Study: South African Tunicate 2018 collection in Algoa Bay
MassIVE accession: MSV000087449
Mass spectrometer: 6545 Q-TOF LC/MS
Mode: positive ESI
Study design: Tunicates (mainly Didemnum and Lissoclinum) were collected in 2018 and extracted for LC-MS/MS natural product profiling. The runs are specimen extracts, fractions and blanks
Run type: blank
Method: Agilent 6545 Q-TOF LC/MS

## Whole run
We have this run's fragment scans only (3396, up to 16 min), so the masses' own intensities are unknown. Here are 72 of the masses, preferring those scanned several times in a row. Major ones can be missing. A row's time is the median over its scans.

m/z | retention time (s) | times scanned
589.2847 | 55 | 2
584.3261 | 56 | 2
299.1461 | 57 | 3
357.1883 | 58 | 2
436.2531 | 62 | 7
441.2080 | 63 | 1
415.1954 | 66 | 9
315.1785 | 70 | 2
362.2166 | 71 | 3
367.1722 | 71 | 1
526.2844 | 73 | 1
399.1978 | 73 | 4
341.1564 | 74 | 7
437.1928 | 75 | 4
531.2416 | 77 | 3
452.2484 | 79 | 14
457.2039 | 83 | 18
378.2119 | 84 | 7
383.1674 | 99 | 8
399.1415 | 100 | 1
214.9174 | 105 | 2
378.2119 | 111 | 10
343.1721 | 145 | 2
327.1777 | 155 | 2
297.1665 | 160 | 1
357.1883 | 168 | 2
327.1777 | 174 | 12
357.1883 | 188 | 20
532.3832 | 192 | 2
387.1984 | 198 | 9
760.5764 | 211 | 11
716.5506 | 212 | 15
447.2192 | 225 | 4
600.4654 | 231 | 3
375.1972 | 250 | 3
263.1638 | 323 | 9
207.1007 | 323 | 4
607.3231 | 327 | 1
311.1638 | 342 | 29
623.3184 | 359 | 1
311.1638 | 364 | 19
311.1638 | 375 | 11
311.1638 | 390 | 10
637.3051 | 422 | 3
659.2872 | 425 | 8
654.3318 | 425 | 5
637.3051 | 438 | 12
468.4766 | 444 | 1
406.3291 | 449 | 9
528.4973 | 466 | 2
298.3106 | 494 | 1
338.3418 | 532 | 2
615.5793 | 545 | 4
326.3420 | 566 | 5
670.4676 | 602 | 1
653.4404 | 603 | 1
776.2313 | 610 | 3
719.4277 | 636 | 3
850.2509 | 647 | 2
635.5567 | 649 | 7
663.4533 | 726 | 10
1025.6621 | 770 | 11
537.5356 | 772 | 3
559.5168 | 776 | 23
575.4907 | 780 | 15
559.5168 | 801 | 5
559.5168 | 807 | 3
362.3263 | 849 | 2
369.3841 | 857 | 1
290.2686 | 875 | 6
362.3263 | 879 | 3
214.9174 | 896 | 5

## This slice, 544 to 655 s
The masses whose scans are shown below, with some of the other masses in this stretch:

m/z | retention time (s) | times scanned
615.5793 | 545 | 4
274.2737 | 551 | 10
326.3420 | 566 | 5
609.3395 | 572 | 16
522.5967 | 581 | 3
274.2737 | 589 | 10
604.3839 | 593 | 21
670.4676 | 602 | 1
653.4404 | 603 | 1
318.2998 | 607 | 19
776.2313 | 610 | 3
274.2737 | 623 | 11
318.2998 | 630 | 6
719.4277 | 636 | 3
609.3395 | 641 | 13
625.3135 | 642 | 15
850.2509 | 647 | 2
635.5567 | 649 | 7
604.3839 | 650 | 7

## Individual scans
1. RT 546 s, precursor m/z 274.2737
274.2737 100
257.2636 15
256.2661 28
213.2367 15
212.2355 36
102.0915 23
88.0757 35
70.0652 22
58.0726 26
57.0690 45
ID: Ion formula C16H36NO2+; adduct and structure open. A better scan would help confirm this.

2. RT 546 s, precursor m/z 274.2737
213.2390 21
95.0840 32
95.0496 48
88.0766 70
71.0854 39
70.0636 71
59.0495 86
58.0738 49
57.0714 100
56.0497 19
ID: Ion formula C16H36NO2+; adduct and structure open. A better scan would help confirm this.

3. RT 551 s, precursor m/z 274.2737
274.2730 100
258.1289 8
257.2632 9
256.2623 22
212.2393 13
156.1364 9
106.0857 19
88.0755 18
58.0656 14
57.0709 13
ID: [M+H]+ of C16H35NO2; a weak lead is Lauryldiethanolamine, CCCCCCCCCCCCN(CCO)CCO or something close to it.
Candidates, with the chance of each:
- 44% Lauryldiethanolamine, CCCCCCCCCCCCN(CCO)CCO as [M+H]+
- 5% Palmitic acid, CCCCCCCCCCCCCCCC(=O)O as [M+NH4]+
- 51% something else
Assigned peaks:
- 58.0656 C3H8N+
- 88.0755 C4H10NO+ loss of C12H26O
- 106.0857 C4H12NO2+ loss of C12H24
- 256.2623 C16H34NO+ loss of H2O
- 274.2730 precursor

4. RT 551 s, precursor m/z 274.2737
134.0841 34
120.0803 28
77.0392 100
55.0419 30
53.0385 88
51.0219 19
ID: Ion formula probably C16H36NO2+.

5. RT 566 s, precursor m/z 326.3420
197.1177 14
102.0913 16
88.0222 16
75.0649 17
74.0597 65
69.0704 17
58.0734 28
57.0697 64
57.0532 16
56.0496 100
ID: Ion formula C21H44NO+; adduct and structure open.
Assigned peaks:
- 56.0496 C3H6N+
- 57.0697 C4H9+
- 69.0704 C5H9+
- 74.0597 C3H8NO+
- 102.0913 C5H12NO+

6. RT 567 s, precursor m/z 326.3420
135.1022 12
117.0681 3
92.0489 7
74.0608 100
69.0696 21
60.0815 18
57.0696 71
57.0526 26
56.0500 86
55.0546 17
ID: Ion formula C21H44NO+; adduct and structure open.
Assigned peaks:
- 55.0546 C4H7+
- 56.0500 C3H6N+
- 57.0696 C4H9+
- 60.0815 C3H10N+
- 69.0696 C5H9+
- 74.0608 C3H8NO+

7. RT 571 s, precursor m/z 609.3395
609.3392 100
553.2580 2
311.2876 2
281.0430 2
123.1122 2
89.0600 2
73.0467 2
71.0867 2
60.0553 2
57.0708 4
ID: Ion formula probably C34H50NaO8+. A better scan would help confirm this.

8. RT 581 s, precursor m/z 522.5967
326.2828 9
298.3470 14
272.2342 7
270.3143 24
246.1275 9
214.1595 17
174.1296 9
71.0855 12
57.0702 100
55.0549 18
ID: [M+H]+ of C36H75N; a weak lead is N,N-Didodecyl-1-dodecanamine, CCCCCCCCCCCCN(CCCCCCCCCCCC)CCCCCCCCCCCC or something close to it.
Assigned peaks:
- 55.0549 C4H7+
- 57.0702 C4H9+
- 71.0855 C5H11+
- 270.3143 C18H40N+
- 298.3470 C20H44N+

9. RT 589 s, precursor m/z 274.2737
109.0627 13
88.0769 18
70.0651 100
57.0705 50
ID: Likely formula C16H35NO2 ([M+H]+, ion C16H36NO2+).
Candidates, with the chance of each:
- 32% Lauryldiethanolamine, CCCCCCCCCCCCN(CCO)CCO as [M+H]+
- 10% Ethyl myristate, CCCCCCCCCCCCCC(=O)OCC as [M+NH4]+
- 3% Methyl pentadecanoate, CCCCCCCCCCCCCCC(=O)OC as [M+NH4]+
- 55% something else
Assigned peaks:
- 57.0705 C4H9+
- 70.0651 C4H8N+

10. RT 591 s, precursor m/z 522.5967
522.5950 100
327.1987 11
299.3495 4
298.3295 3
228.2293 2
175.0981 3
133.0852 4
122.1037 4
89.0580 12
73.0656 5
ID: Ion formula probably C36H76N+.

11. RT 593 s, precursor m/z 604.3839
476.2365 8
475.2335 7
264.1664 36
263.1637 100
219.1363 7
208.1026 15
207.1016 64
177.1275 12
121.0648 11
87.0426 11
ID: Likely Cc1cc(CCC(=O)OCCOCCOCCOC(=O)CCc2cc(C)c(O)c(C(C)(C)C)c2)cc(C(C)(C)C)c1O (C34H50O8, [M+NH4]+).
Candidates for C34H50O8 [M+NH4]+, with the chance of each:
- 73% Cc1cc(CCC(=O)OCCOCCOCCOC(=O)CCc2cc(C)c(O)c(C(C)(C)C)c2)cc(C(C)(C)C)c1O
- 5% Cc1cc(O)c(C(C)(C)C)cc1CCC(=O)OCCOCCOCCOC(=O)CCc1cc(C(C)(C)C)c(O)cc1C
- 22% something else
Assigned peaks:
- 121.0648 C8H9O+
- 177.1275 C12H17O+ (*Cc1cc(C)c(O)c(C(C)(C)C)c1)
- 207.1016 C12H15O3+
- 263.1637 C16H23O3+ (*CCOC(=O)CCc1cc(C)c(O)c(C(C)(C)C)c1)
- 475.2335 C26H35O8+ loss of C8H19N

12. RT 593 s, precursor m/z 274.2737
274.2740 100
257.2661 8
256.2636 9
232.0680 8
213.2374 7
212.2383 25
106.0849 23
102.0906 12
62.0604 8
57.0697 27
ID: Likely formula C16H35NO2 ([M+H]+, ion C16H36NO2+).
Candidates, with the chance of each:
- 10% Lauryldiethanolamine, CCCCCCCCCCCCN(CCO)CCO as [M+H]+
- 8% Palmitic acid, CCCCCCCCCCCCCCCC(=O)O as [M+NH4]+
- 82% something else
Assigned peaks:
- 57.0697 C4H9+
- 62.0604 C2H8NO+
- 102.0906 C5H12NO+ loss of C11H24O
- 212.2383 C14H30N+ loss of C2H6O2
- 256.2636 C16H34NO+ loss of H2O
- 274.2740 precursor

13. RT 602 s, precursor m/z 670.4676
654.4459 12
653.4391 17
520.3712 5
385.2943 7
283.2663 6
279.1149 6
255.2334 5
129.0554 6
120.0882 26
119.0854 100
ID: Ion formula probably C40H64NO7+.
Assigned peaks:
- 119.0854 C9H11+
- 129.0554 C6H9O3+
- 385.2943 C22H41O5+
- 653.4391 C40H61O7+ loss of NH3
- 654.4459 C40H62O7+•

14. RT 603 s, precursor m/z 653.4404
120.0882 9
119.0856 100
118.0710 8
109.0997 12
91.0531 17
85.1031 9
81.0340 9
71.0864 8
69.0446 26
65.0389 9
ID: Ion formula probably C40H61O7+.
Assigned peaks:
- 65.0389 C5H5+
- 71.0864 C5H11+
- 81.0340 C5H5O+
- 119.0856 C9H11+

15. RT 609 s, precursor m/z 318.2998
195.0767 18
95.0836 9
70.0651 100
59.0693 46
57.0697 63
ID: Ion formula C18H40NO3+; adduct and structure open. Class: Fatty Acyls.
Assigned peaks:
- 57.0697 C4H9+

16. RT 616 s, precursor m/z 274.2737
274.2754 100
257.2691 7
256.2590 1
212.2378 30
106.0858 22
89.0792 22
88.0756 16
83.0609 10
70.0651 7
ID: Likely formula C16H35NO2 ([M+H]+, ion C16H36NO2+).
Candidates, with the chance of each:
- 45% Lauryldiethanolamine, CCCCCCCCCCCCN(CCO)CCO as [M+H]+
- 15% Palmitic acid, CCCCCCCCCCCCCCCC(=O)O as [M+NH4]+
- 40% something else
Assigned peaks:
- 70.0651 C4H8N+
- 88.0756 C4H10NO+ loss of C12H26O
- 106.0858 C4H12NO2+ loss of C12H24
- 212.2378 C14H30N+ loss of C2H6O2
- 274.2754 precursor

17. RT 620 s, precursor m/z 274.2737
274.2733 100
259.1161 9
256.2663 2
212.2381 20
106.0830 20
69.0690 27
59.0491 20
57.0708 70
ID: Ion formula C16H36NO2+; adduct and structure open.
Assigned peaks:
- 57.0708 C4H9+
- 59.0491 C3H7O+
- 69.0690 C5H9+
- 212.2381 C14H30N+ loss of C2H6O2
- 274.2733 precursor

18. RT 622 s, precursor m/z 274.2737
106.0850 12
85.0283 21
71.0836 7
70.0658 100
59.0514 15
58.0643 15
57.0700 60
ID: Ion formula C16H36NO2+; adduct and structure open.
Assigned peaks:
- 57.0700 C4H9+

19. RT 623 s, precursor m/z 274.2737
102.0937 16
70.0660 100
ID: [M+H]+ of C16H35NO2; a weak lead is Lauryldiethanolamine, CCCCCCCCCCCCN(CCO)CCO or something close to it. A better scan would help confirm this.
Assigned peaks:
- 70.0660 C4H8N+

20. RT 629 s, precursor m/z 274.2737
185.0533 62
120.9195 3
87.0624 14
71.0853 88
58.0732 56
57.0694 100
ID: Ion formula C16H36NO2+; adduct and structure open.
Assigned peaks:
- 57.0694 C4H9+
- 71.0853 C5H11+

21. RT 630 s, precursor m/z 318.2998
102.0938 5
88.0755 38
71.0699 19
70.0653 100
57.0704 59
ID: Ion formula C18H40NO3+; adduct and structure open.
Candidates, with the chance of each:
- 6% 10(S)-Hydroxyoctadecanoic acid, CCCCCCCCC(O)CCCCCCCCC(=O)O as [M+NH4]+
- 5% 2-[bis(2-hydroxyethyl)amino]tetradecan-1-ol, CCCCCCCCCCCCC(CO)N(CCO)CCO as [M+H]+
- 89% something else
Assigned peaks:
- 57.0704 C4H9+
- 70.0653 C4H8N+
- 88.0755 C4H10NO+

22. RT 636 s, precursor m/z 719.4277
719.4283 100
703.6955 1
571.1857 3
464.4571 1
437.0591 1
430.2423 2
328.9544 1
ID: Ion formula probably C42H64KO7+. Another ion of the same compound would help confirm this.

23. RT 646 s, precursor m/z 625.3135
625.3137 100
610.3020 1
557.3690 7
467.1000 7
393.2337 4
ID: Ion formula probably C34H50KO8+. Another ion of the same compound would help confirm this.

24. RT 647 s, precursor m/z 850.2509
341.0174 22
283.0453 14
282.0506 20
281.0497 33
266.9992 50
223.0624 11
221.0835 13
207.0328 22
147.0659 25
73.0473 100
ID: Reads as siloxane background ion.

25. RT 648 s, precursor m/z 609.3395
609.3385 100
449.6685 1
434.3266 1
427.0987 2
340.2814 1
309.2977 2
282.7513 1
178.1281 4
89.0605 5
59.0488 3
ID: Ion formula probably C34H50NaO8+. Another ion of the same compound would help confirm this.

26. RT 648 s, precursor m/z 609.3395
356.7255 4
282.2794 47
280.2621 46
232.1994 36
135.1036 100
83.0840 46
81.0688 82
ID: Ion formula C34H50NaO8+; adduct and structure open. Another ion of the same compound would help confirm this. Some main peaks are unassigned, so the spectrum may be mixed.

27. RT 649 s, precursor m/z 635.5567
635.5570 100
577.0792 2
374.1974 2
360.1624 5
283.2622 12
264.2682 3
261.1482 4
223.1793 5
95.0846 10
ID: Candidate ion formulas, none certain: C35H75N2O7+, score 0.19. By mass alone: 95.0846 C7H11+.

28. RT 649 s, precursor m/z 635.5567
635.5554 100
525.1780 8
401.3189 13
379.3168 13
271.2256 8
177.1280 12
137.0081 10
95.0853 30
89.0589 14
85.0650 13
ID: Candidate ion formulas, none certain: C35H75N2O7+, score 0.21. By mass alone: 95.0853 C7H11+, 89.0589 C4H9O2+, 85.0650 C5H9O+.

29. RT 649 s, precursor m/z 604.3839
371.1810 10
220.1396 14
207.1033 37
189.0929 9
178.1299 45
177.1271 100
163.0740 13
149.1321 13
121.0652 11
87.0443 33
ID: Ion formula probably C34H54NO8+. A better scan would help confirm this.
Assigned peaks:
- 87.0443 C4H7O2+
- 121.0652 C8H9O+
- 149.1321 C11H17+
- 177.1271 C12H17O+
- 207.1033 C15H13N+•

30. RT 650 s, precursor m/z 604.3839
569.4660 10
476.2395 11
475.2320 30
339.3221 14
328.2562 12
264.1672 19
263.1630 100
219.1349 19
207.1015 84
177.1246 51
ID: Likely Cc1cc(CCC(=O)OCCOCCOCCOC(=O)CCc2cc(C)c(O)c(C(C)(C)C)c2)cc(C(C)(C)C)c1O (C34H50O8, [M+NH4]+).
Candidates for C34H50O8 [M+NH4]+, with the chance of each:
- 72% Cc1cc(CCC(=O)OCCOCCOCCOC(=O)CCc2cc(C)c(O)c(C(C)(C)C)c2)cc(C(C)(C)C)c1O
- 5% Cc1cc(O)c(C(C)(C)C)cc1CCC(=O)OCCOCCOCCOC(=O)CCc1cc(C(C)(C)C)c(O)cc1C
- 23% something else
Assigned peaks:
- 207.1015 C12H15O3+
- 263.1630 C16H23O3+ (*CCOC(=O)CCc1cc(C)c(O)c(C(C)(C)C)c1)
- 475.2320 C26H35O8+ loss of C8H19N
- 476.2395 C26H36O8+•

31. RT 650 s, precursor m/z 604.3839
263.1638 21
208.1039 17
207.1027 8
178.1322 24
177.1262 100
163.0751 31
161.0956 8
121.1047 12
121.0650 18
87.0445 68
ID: Ion formula probably C34H54NO8+. A better scan would help confirm this.

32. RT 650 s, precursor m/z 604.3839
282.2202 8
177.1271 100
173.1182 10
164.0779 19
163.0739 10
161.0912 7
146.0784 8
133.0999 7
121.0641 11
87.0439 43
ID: Tentatively Cc1cc(CCC(=O)OCCOCCOCCOC(=O)CCc2cc(C)c(O)c(C(C)(C)C)c2)cc(C(C)(C)C)c1O (C34H50O8, [M+NH4]+). Class: Benzene and substituted derivatives. A better scan would help confirm this.
Candidates for C34H50O8 [M+NH4]+, with the chance of each:
- 65% Cc1cc(CCC(=O)OCCOCCOCCOC(=O)CCc2cc(C)c(O)c(C(C)(C)C)c2)cc(C(C)(C)C)c1O
- 3% Cc1cc(O)c(C(C)(C)C)cc1CCC(=O)OCCOCCOCCOC(=O)CCc1cc(C(C)(C)C)c(O)cc1C
- 3% CCCCc1cc(CCC(=O)OCCOCCOCCOC(=O)CCc2cc(C)c(O)c(CCCC)c2)cc(C)c1O
- 29% something else
Assigned peaks:
- 87.0439 C4H7O2+
- 121.0641 C8H9O+
- 177.1271 C12H17O+
- 282.2202 C20H28N+

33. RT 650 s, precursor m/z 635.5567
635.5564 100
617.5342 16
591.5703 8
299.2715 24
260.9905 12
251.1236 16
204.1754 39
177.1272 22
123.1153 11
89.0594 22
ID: Candidate ion formulas, none certain: C35H75N2O7+, score 0.10. By mass alone: 89.0594 C4H9O2+.

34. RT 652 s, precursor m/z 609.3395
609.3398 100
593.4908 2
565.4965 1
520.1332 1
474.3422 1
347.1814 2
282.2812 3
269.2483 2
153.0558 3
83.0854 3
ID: Ion formula probably C34H50NaO8+. A better scan would help confirm this.

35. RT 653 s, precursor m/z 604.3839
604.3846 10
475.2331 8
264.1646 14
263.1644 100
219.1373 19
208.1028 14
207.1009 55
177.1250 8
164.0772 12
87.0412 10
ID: Likely Cc1cc(CCC(=O)OCCOCCOCCOC(=O)CCc2cc(C)c(O)c(C(C)(C)C)c2)cc(C(C)(C)C)c1O (C34H50O8, [M+NH4]+). Class: Benzene and substituted derivatives.
Candidates for C34H50O8 [M+NH4]+, with the chance of each:
- 72% Cc1cc(CCC(=O)OCCOCCOCCOC(=O)CCc2cc(C)c(O)c(C(C)(C)C)c2)cc(C(C)(C)C)c1O
- 5% Cc1cc(O)c(C(C)(C)C)cc1CCC(=O)OCCOCCOCCOC(=O)CCc1cc(C(C)(C)C)c(O)cc1C
- 23% something else
Assigned peaks:
- 207.1009 C12H15O3+
- 219.1373 C14H19O2+ (*C(=O)CCc1cc(C)c(O)c(C(C)(C)C)c1)
- 263.1644 C16H23O3+ (*CCOC(=O)CCc1cc(C)c(O)c(C(C)(C)C)c1)
- 475.2331 C26H35O8+ loss of C8H19N
- 604.3846 precursor

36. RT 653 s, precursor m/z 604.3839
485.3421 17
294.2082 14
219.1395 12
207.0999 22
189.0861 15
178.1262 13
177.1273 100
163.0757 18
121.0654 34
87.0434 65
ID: Likely Cc1cc(CCC(=O)OCCOCCOCCOC(=O)CCc2cc(C)c(O)c(C(C)(C)C)c2)cc(C(C)(C)C)c1O (C34H50O8, [M+NH4]+).
Candidates for C34H50O8 [M+NH4]+, with the chance of each:
- 82% Cc1cc(CCC(=O)OCCOCCOCCOC(=O)CCc2cc(C)c(O)c(C(C)(C)C)c2)cc(C(C)(C)C)c1O
- 18% something else
Assigned peaks:
- 87.0434 C4H7O2+
- 121.0654 C8H9O+
- 163.0757 C10H11O2+
- 177.1273 C12H17O+ (*Cc1cc(C)c(O)c(C(C)(C)C)c1)

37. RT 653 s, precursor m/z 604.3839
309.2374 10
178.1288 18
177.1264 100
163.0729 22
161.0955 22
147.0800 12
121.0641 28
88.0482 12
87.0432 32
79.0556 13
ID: Tentatively Cc1cc(CCC(=O)OCCOCCOCCOC(=O)CCc2cc(C)c(O)c(C(C)(C)C)c2)cc(C(C)(C)C)c1O (C34H50O8, [M+NH4]+). A better scan would help confirm this.
Candidates for C34H50O8 [M+NH4]+, with the chance of each:
- 65% Cc1cc(CCC(=O)OCCOCCOCCOC(=O)CCc2cc(C)c(O)c(C(C)(C)C)c2)cc(C(C)(C)C)c1O
- 3% Cc1cc(O)c(C(C)(C)C)cc1CCC(=O)OCCOCCOCCOC(=O)CCc1cc(C(C)(C)C)c(O)cc1C
- 3% CCCCc1cc(CCC(=O)OCCOCCOCCOC(=O)CCc2cc(C)c(O)c(CCCC)c2)cc(C)c1O
- 29% something else
Assigned peaks:
- 87.0432 C4H7O2+
- 121.0641 C8H9O+
- 147.0800 C10H11O+
- 161.0955 C11H13O+
- 177.1264 C12H17O+

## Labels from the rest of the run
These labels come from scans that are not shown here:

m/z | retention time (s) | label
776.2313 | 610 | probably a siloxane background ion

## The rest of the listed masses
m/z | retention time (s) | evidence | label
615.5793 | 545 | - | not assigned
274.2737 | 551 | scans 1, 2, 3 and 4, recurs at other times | tentatively Lauryldiethanolamine or an isomer, C16H35NO2 [M+H]+, usually a lab contaminant (perhaps background, or a peak's tail)
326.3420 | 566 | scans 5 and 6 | C21H44NO+
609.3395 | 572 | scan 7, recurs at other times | tentatively C34H50NaO8+ (perhaps background, or a peak's tail)
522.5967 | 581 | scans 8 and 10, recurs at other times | tentatively N,N-Didodecyl-1-dodecanamine or an isomer, C36H75N [M+H]+, usually a lab contaminant (perhaps background, or a peak's tail)
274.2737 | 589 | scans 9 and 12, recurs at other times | probably C16H35NO2 [M+H]+ (perhaps background, or a peak's tail)
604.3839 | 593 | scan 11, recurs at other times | likely Cc1cc(CCC(=O)OCCOCCOCCOC(=O)CCc2cc(C)c(O)c(C(C)(C)C)c2)cc(C(C)(C)C)c1O, C34H50O8 [M+NH4]+, usually a lab contaminant (perhaps background, or a peak's tail)
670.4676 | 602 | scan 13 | tentatively C40H64NO7+
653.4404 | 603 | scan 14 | tentatively C40H61O7+
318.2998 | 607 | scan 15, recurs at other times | C18H40NO3+ (perhaps background, or a peak's tail)
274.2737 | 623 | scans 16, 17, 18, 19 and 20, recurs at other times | tentatively Lauryldiethanolamine or an isomer, C16H35NO2 [M+H]+, usually a lab contaminant (perhaps background, or a peak's tail)
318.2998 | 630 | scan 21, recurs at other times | C18H40NO3+ (perhaps background, or a peak's tail)
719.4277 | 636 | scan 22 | tentatively C42H64KO7+
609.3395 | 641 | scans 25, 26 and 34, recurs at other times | tentatively C34H50NaO8+ (perhaps background, or a peak's tail)
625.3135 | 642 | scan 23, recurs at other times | tentatively C34H50KO8+ (perhaps background, or a peak's tail)
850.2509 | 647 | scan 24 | probably a siloxane background ion
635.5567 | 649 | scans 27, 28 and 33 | not assigned
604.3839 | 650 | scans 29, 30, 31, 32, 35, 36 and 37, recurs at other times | likely Cc1cc(CCC(=O)OCCOCCOCCOC(=O)CCc2cc(C)c(O)c(C(C)(C)C)c2)cc(C(C)(C)C)c1O, C34H50O8 [M+NH4]+, usually a lab contaminant (perhaps background, or a peak's tail)